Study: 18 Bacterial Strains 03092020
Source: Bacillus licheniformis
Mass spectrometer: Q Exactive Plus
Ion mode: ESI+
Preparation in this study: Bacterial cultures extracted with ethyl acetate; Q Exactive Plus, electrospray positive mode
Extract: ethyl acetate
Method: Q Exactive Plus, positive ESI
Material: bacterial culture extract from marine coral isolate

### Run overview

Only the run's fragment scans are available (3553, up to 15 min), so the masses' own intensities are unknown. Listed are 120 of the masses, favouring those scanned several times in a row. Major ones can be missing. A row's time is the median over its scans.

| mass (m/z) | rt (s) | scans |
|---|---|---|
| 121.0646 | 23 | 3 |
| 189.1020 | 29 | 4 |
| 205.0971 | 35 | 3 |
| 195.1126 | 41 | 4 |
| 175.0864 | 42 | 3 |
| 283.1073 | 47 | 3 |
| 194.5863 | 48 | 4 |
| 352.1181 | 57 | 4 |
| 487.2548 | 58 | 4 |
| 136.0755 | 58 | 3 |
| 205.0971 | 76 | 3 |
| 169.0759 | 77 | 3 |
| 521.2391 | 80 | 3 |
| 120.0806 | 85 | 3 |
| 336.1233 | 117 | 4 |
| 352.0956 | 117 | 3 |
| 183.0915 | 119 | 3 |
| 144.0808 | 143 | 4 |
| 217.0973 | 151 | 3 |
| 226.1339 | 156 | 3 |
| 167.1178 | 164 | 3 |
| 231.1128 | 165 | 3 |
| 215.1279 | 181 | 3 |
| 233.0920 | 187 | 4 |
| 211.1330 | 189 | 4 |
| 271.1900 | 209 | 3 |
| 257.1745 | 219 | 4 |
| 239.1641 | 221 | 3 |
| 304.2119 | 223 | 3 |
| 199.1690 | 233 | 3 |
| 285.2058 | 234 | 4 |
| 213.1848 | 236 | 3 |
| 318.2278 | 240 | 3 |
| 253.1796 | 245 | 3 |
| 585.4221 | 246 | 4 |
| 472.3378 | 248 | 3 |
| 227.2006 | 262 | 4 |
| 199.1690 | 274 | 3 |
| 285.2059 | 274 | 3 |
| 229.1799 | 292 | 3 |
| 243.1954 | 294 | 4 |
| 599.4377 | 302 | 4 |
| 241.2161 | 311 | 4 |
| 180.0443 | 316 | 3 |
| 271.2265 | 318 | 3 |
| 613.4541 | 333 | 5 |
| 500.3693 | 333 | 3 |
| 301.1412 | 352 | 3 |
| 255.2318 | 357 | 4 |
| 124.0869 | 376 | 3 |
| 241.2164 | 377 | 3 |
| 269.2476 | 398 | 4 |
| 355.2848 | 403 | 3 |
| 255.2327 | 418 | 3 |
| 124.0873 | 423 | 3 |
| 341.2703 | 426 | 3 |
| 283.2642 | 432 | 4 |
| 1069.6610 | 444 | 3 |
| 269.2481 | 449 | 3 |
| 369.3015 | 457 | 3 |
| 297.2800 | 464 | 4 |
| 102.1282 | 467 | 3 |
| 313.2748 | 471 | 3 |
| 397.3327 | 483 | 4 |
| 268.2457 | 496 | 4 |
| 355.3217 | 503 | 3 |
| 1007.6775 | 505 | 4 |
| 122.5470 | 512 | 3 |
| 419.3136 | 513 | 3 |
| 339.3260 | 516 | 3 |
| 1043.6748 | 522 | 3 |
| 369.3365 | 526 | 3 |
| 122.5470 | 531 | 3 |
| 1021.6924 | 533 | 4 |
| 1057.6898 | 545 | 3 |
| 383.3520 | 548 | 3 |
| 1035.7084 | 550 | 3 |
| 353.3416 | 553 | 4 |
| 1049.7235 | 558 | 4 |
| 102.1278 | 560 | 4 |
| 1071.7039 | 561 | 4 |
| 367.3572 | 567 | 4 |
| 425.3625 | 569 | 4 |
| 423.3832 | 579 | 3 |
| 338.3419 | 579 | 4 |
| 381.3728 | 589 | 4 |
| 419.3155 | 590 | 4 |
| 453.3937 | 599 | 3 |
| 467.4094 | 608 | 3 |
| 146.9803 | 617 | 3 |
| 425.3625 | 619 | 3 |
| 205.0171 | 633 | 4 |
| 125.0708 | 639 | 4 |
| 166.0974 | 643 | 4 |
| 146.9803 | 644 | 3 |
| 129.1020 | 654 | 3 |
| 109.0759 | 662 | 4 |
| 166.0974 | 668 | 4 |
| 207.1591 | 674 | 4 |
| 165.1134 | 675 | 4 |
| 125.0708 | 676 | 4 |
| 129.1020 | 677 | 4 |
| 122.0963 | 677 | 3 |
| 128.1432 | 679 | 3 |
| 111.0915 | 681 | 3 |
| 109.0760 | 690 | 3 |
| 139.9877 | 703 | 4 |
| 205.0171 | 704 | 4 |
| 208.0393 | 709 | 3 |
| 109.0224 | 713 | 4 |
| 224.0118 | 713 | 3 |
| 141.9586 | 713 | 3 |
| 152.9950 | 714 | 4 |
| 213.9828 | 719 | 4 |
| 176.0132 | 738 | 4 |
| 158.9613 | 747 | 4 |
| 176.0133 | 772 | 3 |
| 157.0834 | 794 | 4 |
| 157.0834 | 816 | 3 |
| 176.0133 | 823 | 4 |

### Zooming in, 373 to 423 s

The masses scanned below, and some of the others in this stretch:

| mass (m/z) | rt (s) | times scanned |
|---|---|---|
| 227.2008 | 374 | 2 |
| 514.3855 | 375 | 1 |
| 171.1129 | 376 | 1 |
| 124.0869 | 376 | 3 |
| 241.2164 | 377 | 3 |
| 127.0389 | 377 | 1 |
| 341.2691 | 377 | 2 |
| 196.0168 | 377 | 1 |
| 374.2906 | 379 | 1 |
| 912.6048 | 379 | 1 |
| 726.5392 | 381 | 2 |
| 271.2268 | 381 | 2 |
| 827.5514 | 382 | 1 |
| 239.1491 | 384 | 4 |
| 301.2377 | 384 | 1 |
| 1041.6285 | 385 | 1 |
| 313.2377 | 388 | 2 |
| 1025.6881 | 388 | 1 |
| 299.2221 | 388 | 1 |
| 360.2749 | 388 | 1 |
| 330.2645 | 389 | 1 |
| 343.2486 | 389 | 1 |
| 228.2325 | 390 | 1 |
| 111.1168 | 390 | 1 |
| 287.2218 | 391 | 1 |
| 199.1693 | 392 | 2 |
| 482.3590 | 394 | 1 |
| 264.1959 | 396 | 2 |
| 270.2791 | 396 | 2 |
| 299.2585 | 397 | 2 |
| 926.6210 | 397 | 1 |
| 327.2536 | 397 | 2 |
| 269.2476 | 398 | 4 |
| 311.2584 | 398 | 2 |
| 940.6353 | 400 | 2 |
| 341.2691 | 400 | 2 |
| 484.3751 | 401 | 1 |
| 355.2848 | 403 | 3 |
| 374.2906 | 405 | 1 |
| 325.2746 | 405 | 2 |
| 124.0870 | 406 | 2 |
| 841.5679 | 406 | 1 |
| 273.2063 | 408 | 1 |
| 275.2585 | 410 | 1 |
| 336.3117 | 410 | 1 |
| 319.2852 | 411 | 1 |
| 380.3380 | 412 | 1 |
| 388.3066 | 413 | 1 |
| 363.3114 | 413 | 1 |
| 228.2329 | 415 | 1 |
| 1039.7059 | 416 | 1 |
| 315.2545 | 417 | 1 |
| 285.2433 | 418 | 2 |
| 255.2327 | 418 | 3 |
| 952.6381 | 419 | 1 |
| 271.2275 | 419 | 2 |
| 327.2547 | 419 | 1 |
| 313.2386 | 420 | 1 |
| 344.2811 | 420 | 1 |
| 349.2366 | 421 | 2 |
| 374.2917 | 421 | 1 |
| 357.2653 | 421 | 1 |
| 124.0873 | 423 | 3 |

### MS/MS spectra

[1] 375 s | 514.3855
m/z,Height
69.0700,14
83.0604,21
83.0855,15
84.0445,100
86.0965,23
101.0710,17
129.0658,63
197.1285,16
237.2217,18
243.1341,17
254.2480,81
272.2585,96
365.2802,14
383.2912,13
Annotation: Ion C27H52N3O6+, likely [M+H]+ of C27H51N3O6; structure open. (p = 0.99). Likely class: Carboxylic acids and derivatives.
Chance of each structure for C27H51N3O6 [M+H]+:
CCCCCCCCCCCCCC(O)CC(=O)NC(CCC(N)=O)C(=O)NC(CC(C)C)C(=O)O (in silico) (0.12)
CCCCCCCCCCCCCC(O)CC(=O)NC(CCC(N)=O)C(=O)NC(C(=O)O)C(C)CC (in silico) (0.09)
not listed (0.79)
Peaks:
m/z 69.0700 C5H9+
m/z 83.0604 C4H7N2+
m/z 83.0855 C6H11+
m/z 84.0445 C4H6NO+
m/z 86.0965 C5H12N+
m/z 101.0710 C4H9N2O+
m/z 129.0658 C5H9N2O2+
m/z 197.1285 C10H17N2O2+
m/z 237.2217 C16H29O+
m/z 243.1341 C11H19N2O4+
m/z 254.2480 C16H32NO+
m/z 272.2585 C16H34NO2+
m/z 365.2802 C21H37N2O3+
m/z 383.2912 C21H39N2O4+

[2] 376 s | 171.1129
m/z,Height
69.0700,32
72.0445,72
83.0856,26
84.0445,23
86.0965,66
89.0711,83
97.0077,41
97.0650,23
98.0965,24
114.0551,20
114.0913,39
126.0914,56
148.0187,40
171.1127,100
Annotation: Ion C8H15N2O2+, likely [M+H]+ of C8H14N2O2; structure open. (p = 0.70).
Peaks:
m/z 69.0700 C5H9+
m/z 72.0445 C3H6NO+ loss of C5H9NO
m/z 83.0856 C6H11+ loss of C2H4N2O2
m/z 84.0445 C4H6NO+ loss of C4H9NO
m/z 86.0965 C5H12N+ loss of C3H3NO2
m/z 89.0711 C3H9N2O+ loss of C5H6O
m/z 97.0650 C6H9O+ loss of C2H6N2O
m/z 98.0965 C6H12N+ loss of C2H3NO2
m/z 114.0551 C5H8NO2+ loss of C3H7N
m/z 114.0913 C6H12NO+ loss of C2H3NO
m/z 126.0914 C7H12NO+ loss of CH3NO
m/z 171.1127 precursor

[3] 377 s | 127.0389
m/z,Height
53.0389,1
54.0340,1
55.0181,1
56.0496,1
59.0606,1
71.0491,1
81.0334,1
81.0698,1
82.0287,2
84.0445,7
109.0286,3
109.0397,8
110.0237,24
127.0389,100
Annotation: Composition C6H7O3+; not identified further.

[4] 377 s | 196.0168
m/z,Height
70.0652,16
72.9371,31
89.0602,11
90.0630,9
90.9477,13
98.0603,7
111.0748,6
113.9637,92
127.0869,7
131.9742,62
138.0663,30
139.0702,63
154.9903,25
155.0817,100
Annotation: Reads as iron adduct ion (FeC6H10N3O+). (p = 0.91)

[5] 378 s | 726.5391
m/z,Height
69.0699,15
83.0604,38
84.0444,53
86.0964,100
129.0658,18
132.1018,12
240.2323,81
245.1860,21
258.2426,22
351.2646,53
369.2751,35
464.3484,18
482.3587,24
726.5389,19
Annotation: Small ions: 132.1018 C6H14NO2+, 129.0658 C5H9N2O2+, 86.0964 C5H12N+, 84.0444 C4H6NO+, 83.0604 C4H7N2+, 69.0699 C5H9+. Tentative formulas, best first: C38H72N5O8+ 0.09.

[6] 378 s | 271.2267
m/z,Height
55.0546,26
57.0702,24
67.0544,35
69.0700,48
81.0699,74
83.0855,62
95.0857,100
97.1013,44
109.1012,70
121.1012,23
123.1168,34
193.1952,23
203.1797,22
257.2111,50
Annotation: Composition C16H31O3+; not identified further. (p = 1.00). Likely class: Fatty Acyls.
Peaks:
m/z 55.0546 C4H7+
m/z 57.0702 C4H9+
m/z 67.0544 C5H7+
m/z 69.0700 C5H9+
m/z 81.0699 C6H9+
m/z 83.0855 C6H11+
m/z 95.0857 C7H11+
m/z 97.1013 C7H13+
m/z 109.1012 C8H13+
m/z 121.1012 C9H13+
m/z 123.1168 C9H15+
m/z 193.1952 C14H25+ loss of C2H6O3
m/z 203.1797 C15H23+
m/z 257.2111 C15H29O3+ loss of CH2

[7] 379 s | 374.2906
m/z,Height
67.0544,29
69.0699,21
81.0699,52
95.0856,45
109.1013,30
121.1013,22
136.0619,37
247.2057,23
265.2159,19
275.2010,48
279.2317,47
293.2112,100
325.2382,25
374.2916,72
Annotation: Ion C20H40NO5+, likely [M+NH4]+ of C20H36O5; structure open. (p = 0.96).
Peaks:
m/z 67.0544 C5H7+
m/z 69.0699 C5H9+
m/z 81.0699 C6H9+
m/z 95.0856 C7H11+
m/z 109.1013 C8H13+
m/z 121.1013 C9H13+
m/z 247.2057 C17H27O+
m/z 265.2159 C17H29O2+
m/z 275.2010 C18H27O2+
m/z 279.2317 C18H31O2+
m/z 293.2112 C18H29O3+
m/z 325.2382 C19H33O4+
m/z 374.2916 precursor

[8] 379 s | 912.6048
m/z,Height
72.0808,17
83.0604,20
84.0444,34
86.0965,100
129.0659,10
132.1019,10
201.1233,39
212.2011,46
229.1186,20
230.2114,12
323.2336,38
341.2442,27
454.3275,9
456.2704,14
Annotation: Small ions: 132.1019 C6H14NO2+, 129.0659 C5H9N2O2+, 86.0965 C5H12N+, 84.0444 C4H6NO+, 83.0604 C4H7N2+, 72.0808 C4H10N+.

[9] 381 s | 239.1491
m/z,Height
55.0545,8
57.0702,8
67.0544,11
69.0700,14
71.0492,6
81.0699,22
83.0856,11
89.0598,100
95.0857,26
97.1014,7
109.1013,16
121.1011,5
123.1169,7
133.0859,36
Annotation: Composition C10H23O6+; not identified further. (p = 0.98).
Peaks:
m/z 55.0545 C4H7+
m/z 57.0702 C4H9+
m/z 67.0544 C5H7+
m/z 69.0700 C5H9+
m/z 71.0492 C4H7O+
m/z 81.0699 C6H9+
m/z 83.0856 C6H11+
m/z 89.0598 C4H9O2+
m/z 95.0857 C7H11+
m/z 97.1014 C7H13+
m/z 109.1013 C8H13+
m/z 121.1011 C9H13+
m/z 123.1169 C9H15+
m/z 133.0859 C6H13O3+

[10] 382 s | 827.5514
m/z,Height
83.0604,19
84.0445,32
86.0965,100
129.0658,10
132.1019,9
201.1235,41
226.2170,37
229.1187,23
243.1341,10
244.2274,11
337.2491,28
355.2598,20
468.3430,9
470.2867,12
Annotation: Small ions: 132.1019 C6H14NO2+, 129.0658 C5H9N2O2+, 86.0965 C5H12N+, 84.0445 C4H6NO+, 83.0604 C4H7N2+.

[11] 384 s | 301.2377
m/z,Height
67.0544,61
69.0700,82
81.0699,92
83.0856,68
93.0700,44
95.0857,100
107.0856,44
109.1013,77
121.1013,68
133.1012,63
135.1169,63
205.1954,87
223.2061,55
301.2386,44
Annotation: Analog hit: MG 16:1 | [M+H]+ | delta -28.0313 | -C2H4. Formula C17H32O4, [M+H]+. Likely change: C2H4 fewer (chain two carbons shorter). The formula is firmer than the structure.
Peaks:
m/z 67.0544 C5H7+
m/z 69.0700 C5H9+
m/z 81.0699 C6H9+
m/z 83.0856 C6H11+
m/z 93.0700 C7H9+
m/z 95.0857 C7H11+
m/z 107.0856 C8H11+
m/z 109.1013 C8H13+
m/z 121.1013 C9H13+
m/z 133.1012 C10H13+
m/z 135.1169 C10H15+
m/z 301.2386 precursor

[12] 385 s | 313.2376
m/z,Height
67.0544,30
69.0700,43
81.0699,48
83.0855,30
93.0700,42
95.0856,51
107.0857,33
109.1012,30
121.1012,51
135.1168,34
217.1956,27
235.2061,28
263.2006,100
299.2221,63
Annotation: Level 3: related to the [M+H]+ ion of Acaranoic acid, CCCCCCCCCCC1CC(C(=O)O)C(C)C(=O)O1, with +CH2 (+14.0157 Da). Formula C18H32O4, [M+H]+. Treat the relationship as a lead only.
Peaks:
m/z 67.0544 C5H7+
m/z 69.0700 C5H9+
m/z 81.0699 C6H9+
m/z 83.0855 C6H11+
m/z 93.0700 C7H9+
m/z 95.0856 C7H11+
m/z 107.0857 C8H11+
m/z 109.1012 C8H13+
m/z 121.1012 C9H13+
m/z 135.1168 C10H15+
m/z 217.1956 C16H25+
m/z 235.2061 C16H27O+ loss of C2H6O3
m/z 263.2006 C17H27O2+

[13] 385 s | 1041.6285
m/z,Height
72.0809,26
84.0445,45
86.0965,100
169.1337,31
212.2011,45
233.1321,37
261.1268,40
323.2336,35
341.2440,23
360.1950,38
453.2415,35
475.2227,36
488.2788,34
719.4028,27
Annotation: Small ions: 169.1337 C9H17N2O+, 86.0965 C5H12N+, 84.0445 C4H6NO+, 72.0809 C4H10N+.

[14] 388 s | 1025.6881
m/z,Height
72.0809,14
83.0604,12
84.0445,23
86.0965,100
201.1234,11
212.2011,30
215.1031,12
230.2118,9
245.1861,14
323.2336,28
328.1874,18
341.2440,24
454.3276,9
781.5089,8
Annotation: Small ions: 86.0965 C5H12N+, 84.0445 C4H6NO+, 83.0604 C4H7N2+, 72.0809 C4H10N+. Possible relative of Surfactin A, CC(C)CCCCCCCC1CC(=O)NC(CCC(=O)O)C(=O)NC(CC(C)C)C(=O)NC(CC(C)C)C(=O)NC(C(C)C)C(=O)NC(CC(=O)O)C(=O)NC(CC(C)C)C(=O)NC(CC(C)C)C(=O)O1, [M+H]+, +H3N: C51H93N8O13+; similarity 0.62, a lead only.

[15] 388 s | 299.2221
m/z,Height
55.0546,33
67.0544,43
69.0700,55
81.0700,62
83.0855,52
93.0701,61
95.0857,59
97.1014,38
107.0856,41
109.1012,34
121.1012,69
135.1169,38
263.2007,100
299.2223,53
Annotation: Composition C17H31O4+; not identified further. (p = 1.00).
Peaks:
m/z 55.0546 C4H7+
m/z 67.0544 C5H7+
m/z 69.0700 C5H9+
m/z 81.0700 C6H9+
m/z 83.0855 C6H11+
m/z 93.0701 C7H9+
m/z 95.0857 C7H11+
m/z 97.1014 C7H13+
m/z 107.0856 C8H11+
m/z 109.1012 C8H13+
m/z 121.1012 C9H13+
m/z 135.1169 C10H15+
m/z 263.2007 C17H27O2+ loss of 2 H2O
m/z 299.2223 precursor

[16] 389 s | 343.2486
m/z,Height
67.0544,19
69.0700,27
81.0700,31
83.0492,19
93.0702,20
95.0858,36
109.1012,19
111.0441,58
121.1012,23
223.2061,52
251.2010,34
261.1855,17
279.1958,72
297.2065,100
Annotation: Ion C19H35O5+, likely [M+H]+ of C19H34O5; structure open. (p = 0.96).
Peaks:
m/z 67.0544 C5H7+
m/z 69.0700 C5H9+
m/z 81.0700 C6H9+
m/z 83.0492 C5H7O+
m/z 93.0702 C7H9+
m/z 95.0858 C7H11+
m/z 109.1012 C8H13+
m/z 111.0441 C6H7O2+
m/z 121.1012 C9H13+
m/z 223.2061 C15H27O+
m/z 251.2010 C16H27O2+ loss of C3H8O3
m/z 261.1855 C17H25O2+
m/z 279.1958 C17H27O3+
m/z 297.2065 C17H29O4+ loss of C2H6O

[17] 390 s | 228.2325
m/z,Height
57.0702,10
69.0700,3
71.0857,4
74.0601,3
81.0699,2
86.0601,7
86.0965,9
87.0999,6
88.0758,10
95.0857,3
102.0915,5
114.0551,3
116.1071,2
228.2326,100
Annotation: [M+H]+ of C14H29NO; probably Tetradecanamide, CCCCCCCCCCCCCC(N)=O or a near isomer. (p = 0.90).
Chance of each structure for C14H29NO [M+H]+:
Tetradecanamide, CCCCCCCCCCCCCC(N)=O (0.40)
not listed (0.60)
Peaks:
m/z 57.0702 C4H9+
m/z 69.0700 C5H9+
m/z 71.0857 C5H11+
m/z 74.0601 C3H8NO+
m/z 81.0699 C6H9+
m/z 86.0601 C4H8NO+
m/z 86.0965 C5H12N+
m/z 88.0758 C4H10NO+
m/z 95.0857 C7H11+
m/z 102.0915 C5H12NO+
m/z 116.1071 C6H14NO+
m/z 228.2326 precursor

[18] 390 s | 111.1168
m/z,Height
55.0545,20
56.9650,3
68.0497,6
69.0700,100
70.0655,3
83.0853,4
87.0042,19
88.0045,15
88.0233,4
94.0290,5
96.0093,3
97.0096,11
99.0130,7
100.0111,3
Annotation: Composition C8H15+; not identified further. (p = 0.99).
Peaks:
m/z 55.0545 C4H7+ loss of C4H8
m/z 69.0700 C5H9+ loss of C3H6

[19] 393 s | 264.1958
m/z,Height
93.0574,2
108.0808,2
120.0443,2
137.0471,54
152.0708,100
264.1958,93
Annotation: Ion C16H26NO2+, likely [M+H]+ of C16H25NO2; structure open. (p = 0.99). Likely class: Benzene and substituted derivatives.
Peaks:
m/z 137.0471 C7H7NO2+•
m/z 152.0708 C8H10NO2+
m/z 264.1958 precursor

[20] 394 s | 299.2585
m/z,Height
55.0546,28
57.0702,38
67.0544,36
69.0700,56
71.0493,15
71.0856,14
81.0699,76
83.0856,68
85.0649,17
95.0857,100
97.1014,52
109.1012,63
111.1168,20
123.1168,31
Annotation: Composition C18H35O3+; not identified further. (p = 1.00). Likely class: Fatty Acyls.
Peaks:
m/z 55.0546 C4H7+
m/z 57.0702 C4H9+
m/z 67.0544 C5H7+
m/z 69.0700 C5H9+
m/z 71.0493 C4H7O+
m/z 71.0856 C5H11+
m/z 81.0699 C6H9+
m/z 83.0856 C6H11+
m/z 85.0649 C5H9O+
m/z 95.0857 C7H11+
m/z 97.1014 C7H13+
m/z 109.1012 C8H13+
m/z 111.1168 C8H15+
m/z 123.1168 C9H15+

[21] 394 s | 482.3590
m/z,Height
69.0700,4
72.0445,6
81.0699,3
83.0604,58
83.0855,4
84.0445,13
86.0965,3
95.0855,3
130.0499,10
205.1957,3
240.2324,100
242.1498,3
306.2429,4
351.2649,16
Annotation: Tentative formulas, best first: C26H48N3O5+ 0.59. Under C26H48N3O5+: fragments: 351.2649 C20H35N2O3+, 306.2429 C19H32NO2+, 240.2324 C15H30NO+, 130.0499 C5H8NO3+, 84.0445 C4H6NO+, 83.0604 C4H7N2+, 72.0445 C3H6NO+, 69.0700 C5H9+.

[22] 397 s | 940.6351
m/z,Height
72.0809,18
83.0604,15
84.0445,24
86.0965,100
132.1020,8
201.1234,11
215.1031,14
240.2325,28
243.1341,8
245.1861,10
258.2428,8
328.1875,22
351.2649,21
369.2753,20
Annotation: Small ions: 132.1020 C6H14NO2+, 86.0965 C5H12N+, 84.0445 C4H6NO+, 83.0604 C4H7N2+, 72.0809 C4H10N+.

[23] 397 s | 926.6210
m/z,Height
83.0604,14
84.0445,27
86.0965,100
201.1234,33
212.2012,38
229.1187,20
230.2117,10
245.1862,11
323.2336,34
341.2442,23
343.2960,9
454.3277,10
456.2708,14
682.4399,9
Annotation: Small ions: 86.0965 C5H12N+, 84.0445 C4H6NO+, 83.0604 C4H7N2+.

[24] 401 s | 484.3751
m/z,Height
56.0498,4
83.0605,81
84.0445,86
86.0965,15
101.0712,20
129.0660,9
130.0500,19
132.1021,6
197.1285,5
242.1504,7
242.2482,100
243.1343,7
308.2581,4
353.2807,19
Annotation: Ion C26H50N3O5+, likely [M+H]+ of C26H49N3O5; structure open. (p = 0.83).
Chance of each structure for C26H49N3O5 [M+H]+:
CCCCCCCCCCCCCCC(=O)NC(CCC(N)=O)C(=O)NC(CC(C)C)C(=O)O (in silico) (0.11)
CCCCCCCCCCCCCCC(=O)NC(CC(C)C)C(=O)NC(CCC(N)=O)C(=O)O (in silico) (0.03)
not listed (0.86)
Peaks:
m/z 56.0498 C3H6N+
m/z 83.0605 C4H7N2+
m/z 84.0445 C4H6NO+
m/z 86.0965 C5H12N+
m/z 101.0712 C4H9N2O+
m/z 129.0660 C5H9N2O2+
m/z 130.0500 C5H8NO3+
m/z 132.1021 C6H14NO2+
m/z 197.1285 C10H17N2O2+
m/z 242.1504 C11H20N3O3+
m/z 242.2482 C15H32NO+
m/z 243.1343 C11H19N2O4+
m/z 353.2807 C20H37N2O3+

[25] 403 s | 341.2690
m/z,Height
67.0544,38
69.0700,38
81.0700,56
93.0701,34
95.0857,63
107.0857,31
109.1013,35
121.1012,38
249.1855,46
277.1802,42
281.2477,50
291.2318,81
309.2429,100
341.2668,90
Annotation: Losses from the precursor: CH4O to 309.2429, C2H4O2 to 281.2477. Small ions: 121.1012 C9H13+, 109.1013 C8H13+, 107.0857 C8H11+, 95.0857 C7H11+, 93.0701 C7H9+, 81.0700 C6H9+, 69.0700 C5H9+, 67.0544 C5H7+.

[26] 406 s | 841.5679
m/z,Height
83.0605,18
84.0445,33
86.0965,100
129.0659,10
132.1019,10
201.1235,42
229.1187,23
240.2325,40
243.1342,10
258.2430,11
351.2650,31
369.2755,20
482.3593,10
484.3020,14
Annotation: Small ions: 132.1019 C6H14NO2+, 129.0659 C5H9N2O2+, 86.0965 C5H12N+, 84.0445 C4H6NO+, 83.0605 C4H7N2+.

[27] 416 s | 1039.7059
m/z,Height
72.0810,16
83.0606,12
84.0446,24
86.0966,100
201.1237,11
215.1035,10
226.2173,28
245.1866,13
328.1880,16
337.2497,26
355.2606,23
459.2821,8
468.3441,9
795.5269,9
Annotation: Small ions: 86.0966 C5H12N+, 84.0446 C4H6NO+, 83.0606 C4H7N2+, 72.0810 C4H10N+. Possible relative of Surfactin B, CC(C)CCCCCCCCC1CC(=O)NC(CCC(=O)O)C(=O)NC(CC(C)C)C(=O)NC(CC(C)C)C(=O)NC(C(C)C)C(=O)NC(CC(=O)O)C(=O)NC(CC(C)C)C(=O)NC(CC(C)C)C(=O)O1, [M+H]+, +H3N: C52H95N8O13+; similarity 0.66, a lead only.

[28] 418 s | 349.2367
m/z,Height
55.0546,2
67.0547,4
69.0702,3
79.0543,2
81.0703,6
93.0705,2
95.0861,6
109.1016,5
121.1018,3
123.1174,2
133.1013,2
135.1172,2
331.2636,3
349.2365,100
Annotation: Tentative composition C19H34NaO4+. (p = 0.74).
Peaks:
m/z 55.0546 C4H7+
m/z 67.0547 C5H7+
m/z 69.0702 C5H9+
m/z 79.0543 C6H7+
m/z 81.0703 C6H9+
m/z 93.0705 C7H9+
m/z 95.0861 C7H11+
m/z 109.1016 C8H13+
m/z 121.1018 C9H13+
m/z 123.1174 C9H15+
m/z 133.1013 C10H13+
m/z 135.1172 C10H15+
m/z 349.2365 precursor

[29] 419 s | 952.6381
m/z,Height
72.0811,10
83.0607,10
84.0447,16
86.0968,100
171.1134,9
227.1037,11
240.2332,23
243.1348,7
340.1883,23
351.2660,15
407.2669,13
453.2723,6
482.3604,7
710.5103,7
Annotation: Small ions: 171.1134 C8H15N2O2+, 86.0968 C5H12N+, 84.0447 C4H6NO+, 83.0607 C4H7N2+, 72.0811 C4H10N+.

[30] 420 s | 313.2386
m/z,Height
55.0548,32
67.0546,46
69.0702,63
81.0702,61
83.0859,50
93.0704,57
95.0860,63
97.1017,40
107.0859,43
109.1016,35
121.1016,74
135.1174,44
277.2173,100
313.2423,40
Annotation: Composition C18H33O4+; not identified further. (p = 1.00).
Peaks:
m/z 55.0548 C4H7+
m/z 67.0546 C5H7+
m/z 69.0702 C5H9+
m/z 81.0702 C6H9+
m/z 83.0859 C6H11+
m/z 93.0704 C7H9+
m/z 95.0860 C7H11+
m/z 97.1017 C7H13+
m/z 107.0859 C8H11+
m/z 109.1016 C8H13+
m/z 121.1016 C9H13+
m/z 135.1174 C10H15+

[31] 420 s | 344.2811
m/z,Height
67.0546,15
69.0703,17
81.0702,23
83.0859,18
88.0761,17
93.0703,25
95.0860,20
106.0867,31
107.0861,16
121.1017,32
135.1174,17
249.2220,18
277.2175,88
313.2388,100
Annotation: Composition C19H38NO4+; not identified further. (p = 1.00).
Peaks:
m/z 67.0546 C5H7+
m/z 69.0703 C5H9+
m/z 81.0702 C6H9+
m/z 83.0859 C6H11+
m/z 93.0703 C7H9+
m/z 95.0860 C7H11+
m/z 107.0861 C8H11+
m/z 121.1017 C9H13+
m/z 135.1174 C10H15+
m/z 249.2220 C17H29O+

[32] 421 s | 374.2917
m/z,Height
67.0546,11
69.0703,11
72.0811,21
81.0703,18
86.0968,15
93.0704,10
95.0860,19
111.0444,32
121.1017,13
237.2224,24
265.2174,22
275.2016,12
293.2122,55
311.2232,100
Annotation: Composition C20H40NO5+; not identified further. (p = 1.00).
Peaks:
m/z 67.0546 C5H7+
m/z 69.0703 C5H9+
m/z 81.0703 C6H9+
m/z 93.0704 C7H9+
m/z 95.0860 C7H11+
m/z 111.0444 C6H7O2+
m/z 121.1017 C9H13+
m/z 275.2016 C18H27O2+
m/z 293.2122 C18H29O3+

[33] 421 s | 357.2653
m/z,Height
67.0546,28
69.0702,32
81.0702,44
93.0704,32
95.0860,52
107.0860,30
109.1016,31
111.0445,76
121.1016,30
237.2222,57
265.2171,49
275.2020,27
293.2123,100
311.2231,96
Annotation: Ion C20H37O5+, likely [M+H]+ of C20H36O5; structure open. (p = 0.93).
Peaks:
m/z 67.0546 C5H7+
m/z 69.0702 C5H9+
m/z 81.0702 C6H9+
m/z 93.0704 C7H9+
m/z 95.0860 C7H11+
m/z 107.0860 C8H11+
m/z 109.1016 C8H13+
m/z 111.0445 C6H7O2+
m/z 121.1016 C9H13+
m/z 237.2222 C16H29O+
m/z 265.2171 C17H29O2+ loss of C3H8O3

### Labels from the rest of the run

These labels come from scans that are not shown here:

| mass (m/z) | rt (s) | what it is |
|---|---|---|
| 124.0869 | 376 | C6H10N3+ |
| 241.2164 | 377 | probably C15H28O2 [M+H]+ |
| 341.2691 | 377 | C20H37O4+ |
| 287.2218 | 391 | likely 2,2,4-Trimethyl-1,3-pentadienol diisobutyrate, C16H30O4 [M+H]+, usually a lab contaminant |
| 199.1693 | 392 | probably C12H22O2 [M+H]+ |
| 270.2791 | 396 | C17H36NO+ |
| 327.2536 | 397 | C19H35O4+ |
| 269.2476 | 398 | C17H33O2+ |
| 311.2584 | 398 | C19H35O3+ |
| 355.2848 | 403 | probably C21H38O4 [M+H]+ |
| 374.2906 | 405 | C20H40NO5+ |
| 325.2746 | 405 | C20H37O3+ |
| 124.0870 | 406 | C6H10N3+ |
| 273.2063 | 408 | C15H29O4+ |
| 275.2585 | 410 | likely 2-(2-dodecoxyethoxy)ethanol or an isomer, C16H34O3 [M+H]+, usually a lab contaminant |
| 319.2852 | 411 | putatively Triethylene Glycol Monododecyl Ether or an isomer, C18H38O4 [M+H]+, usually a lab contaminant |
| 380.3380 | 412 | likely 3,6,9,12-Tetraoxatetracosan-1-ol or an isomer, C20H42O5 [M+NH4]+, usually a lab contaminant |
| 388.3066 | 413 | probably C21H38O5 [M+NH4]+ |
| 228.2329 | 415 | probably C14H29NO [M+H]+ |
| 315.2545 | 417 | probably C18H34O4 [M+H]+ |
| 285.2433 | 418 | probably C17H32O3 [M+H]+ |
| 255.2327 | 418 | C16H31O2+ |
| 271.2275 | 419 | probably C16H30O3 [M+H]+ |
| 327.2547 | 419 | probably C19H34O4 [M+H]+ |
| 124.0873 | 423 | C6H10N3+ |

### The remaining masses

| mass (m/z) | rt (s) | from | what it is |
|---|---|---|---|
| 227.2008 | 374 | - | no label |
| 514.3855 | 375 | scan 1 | probably C27H51N3O6 [M+H]+ |
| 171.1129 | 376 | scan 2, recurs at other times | probably C8H14N2O2 [M+H]+ (perhaps background, or a peak's tail) |
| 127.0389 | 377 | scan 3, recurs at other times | probably C6H7O3+ (perhaps background, or a peak's tail) |
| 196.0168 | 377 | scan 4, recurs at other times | probably an iron adduct ion (perhaps background, or a peak's tail) |
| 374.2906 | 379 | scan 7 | probably C20H36O5 [M+NH4]+ |
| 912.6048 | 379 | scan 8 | no label |
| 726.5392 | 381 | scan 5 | no label |
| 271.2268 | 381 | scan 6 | C16H31O3+ |
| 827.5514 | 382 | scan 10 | no label |
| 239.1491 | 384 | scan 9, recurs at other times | C10H23O6+ (perhaps background, or a peak's tail) |
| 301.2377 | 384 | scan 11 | probably C17H32O4 [M+H]+ |
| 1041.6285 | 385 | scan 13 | no label |
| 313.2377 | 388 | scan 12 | probably C18H32O4 [M+H]+ |
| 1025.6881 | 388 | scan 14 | no label |
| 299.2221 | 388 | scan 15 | C17H31O4+ |
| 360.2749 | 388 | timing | probably [M+NH4]+ of the molecule that gives 343.2486 (C19H34O5) |
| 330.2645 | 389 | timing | probably [M+NH4]+ of the molecule that gives 313.2377 (C18H32O4) |
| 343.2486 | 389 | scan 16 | probably C19H34O5 [M+H]+ |
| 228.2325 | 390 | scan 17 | likely Tetradecanamide or an isomer, C14H29NO [M+H]+, usually a lab contaminant |
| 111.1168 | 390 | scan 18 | C8H15+ |
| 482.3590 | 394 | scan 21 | no label |
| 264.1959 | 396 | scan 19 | probably C16H25NO2 [M+H]+ |
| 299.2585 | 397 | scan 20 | C18H35O3+ |
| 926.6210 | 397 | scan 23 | no label |
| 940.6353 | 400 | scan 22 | no label |
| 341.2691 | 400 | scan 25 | no label |
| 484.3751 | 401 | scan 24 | probably C26H49N3O5 [M+H]+ |
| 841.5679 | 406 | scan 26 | no label |
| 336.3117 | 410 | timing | probably [M+NH4]+ of the molecule that gives 319.2852 (putatively Triethylene Glycol Monododecyl Ether or an isomer), usually a lab contaminant |
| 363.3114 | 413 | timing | probably [M+H]+ of the molecule that gives 380.3380 (likely 3,6,9,12-Tetraoxatetracosan-1-ol or an isomer), usually a lab contaminant |
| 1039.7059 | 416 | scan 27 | no label |
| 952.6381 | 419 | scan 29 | no label |
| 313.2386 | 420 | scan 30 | C18H33O4+ |
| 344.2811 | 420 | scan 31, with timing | probably [M+NH4]+ of the molecule that gives 327.2547 (C19H34O4) |
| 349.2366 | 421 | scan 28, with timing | probably [M+Na]+ of the molecule that gives 327.2547 (C19H34O4) |
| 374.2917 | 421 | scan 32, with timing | probably [M+NH4]+ of the molecule that gives 357.2653 (C20H36O5) |
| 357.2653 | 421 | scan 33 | probably C20H36O5 [M+H]+ |

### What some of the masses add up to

- At 388 s, 2 masses probably come from one molecule, C18H32O4: 313.2377 [M+H]+ and 330.2645 [M+NH4]+.
- At 389 s, 2 masses probably come from one molecule, C19H34O5: 343.2486 [M+H]+ and 360.2749 [M+NH4]+.
- At 411 s, 2 masses probably come from one molecule, putatively Triethylene Glycol Monododecyl Ether or an isomer (C18H38O4), usually a lab contaminant: 319.2852 [M+H]+ and 336.3117 [M+NH4]+.
- At 412 s, 2 masses probably come from one molecule, likely 3,6,9,12-Tetraoxatetracosan-1-ol or an isomer (C20H42O5), usually a lab contaminant: 380.3380 [M+NH4]+ and 363.3114 [M+H]+.
- At 419 s, 3 masses probably come from one molecule, C19H34O4: 327.2547 [M+H]+, 349.2366 [M+Na]+ and 344.2811 [M+NH4]+.
- At 421 s, 2 masses probably come from one molecule, C20H36O5: 357.2653 [M+H]+ and 374.2917 [M+NH4]+.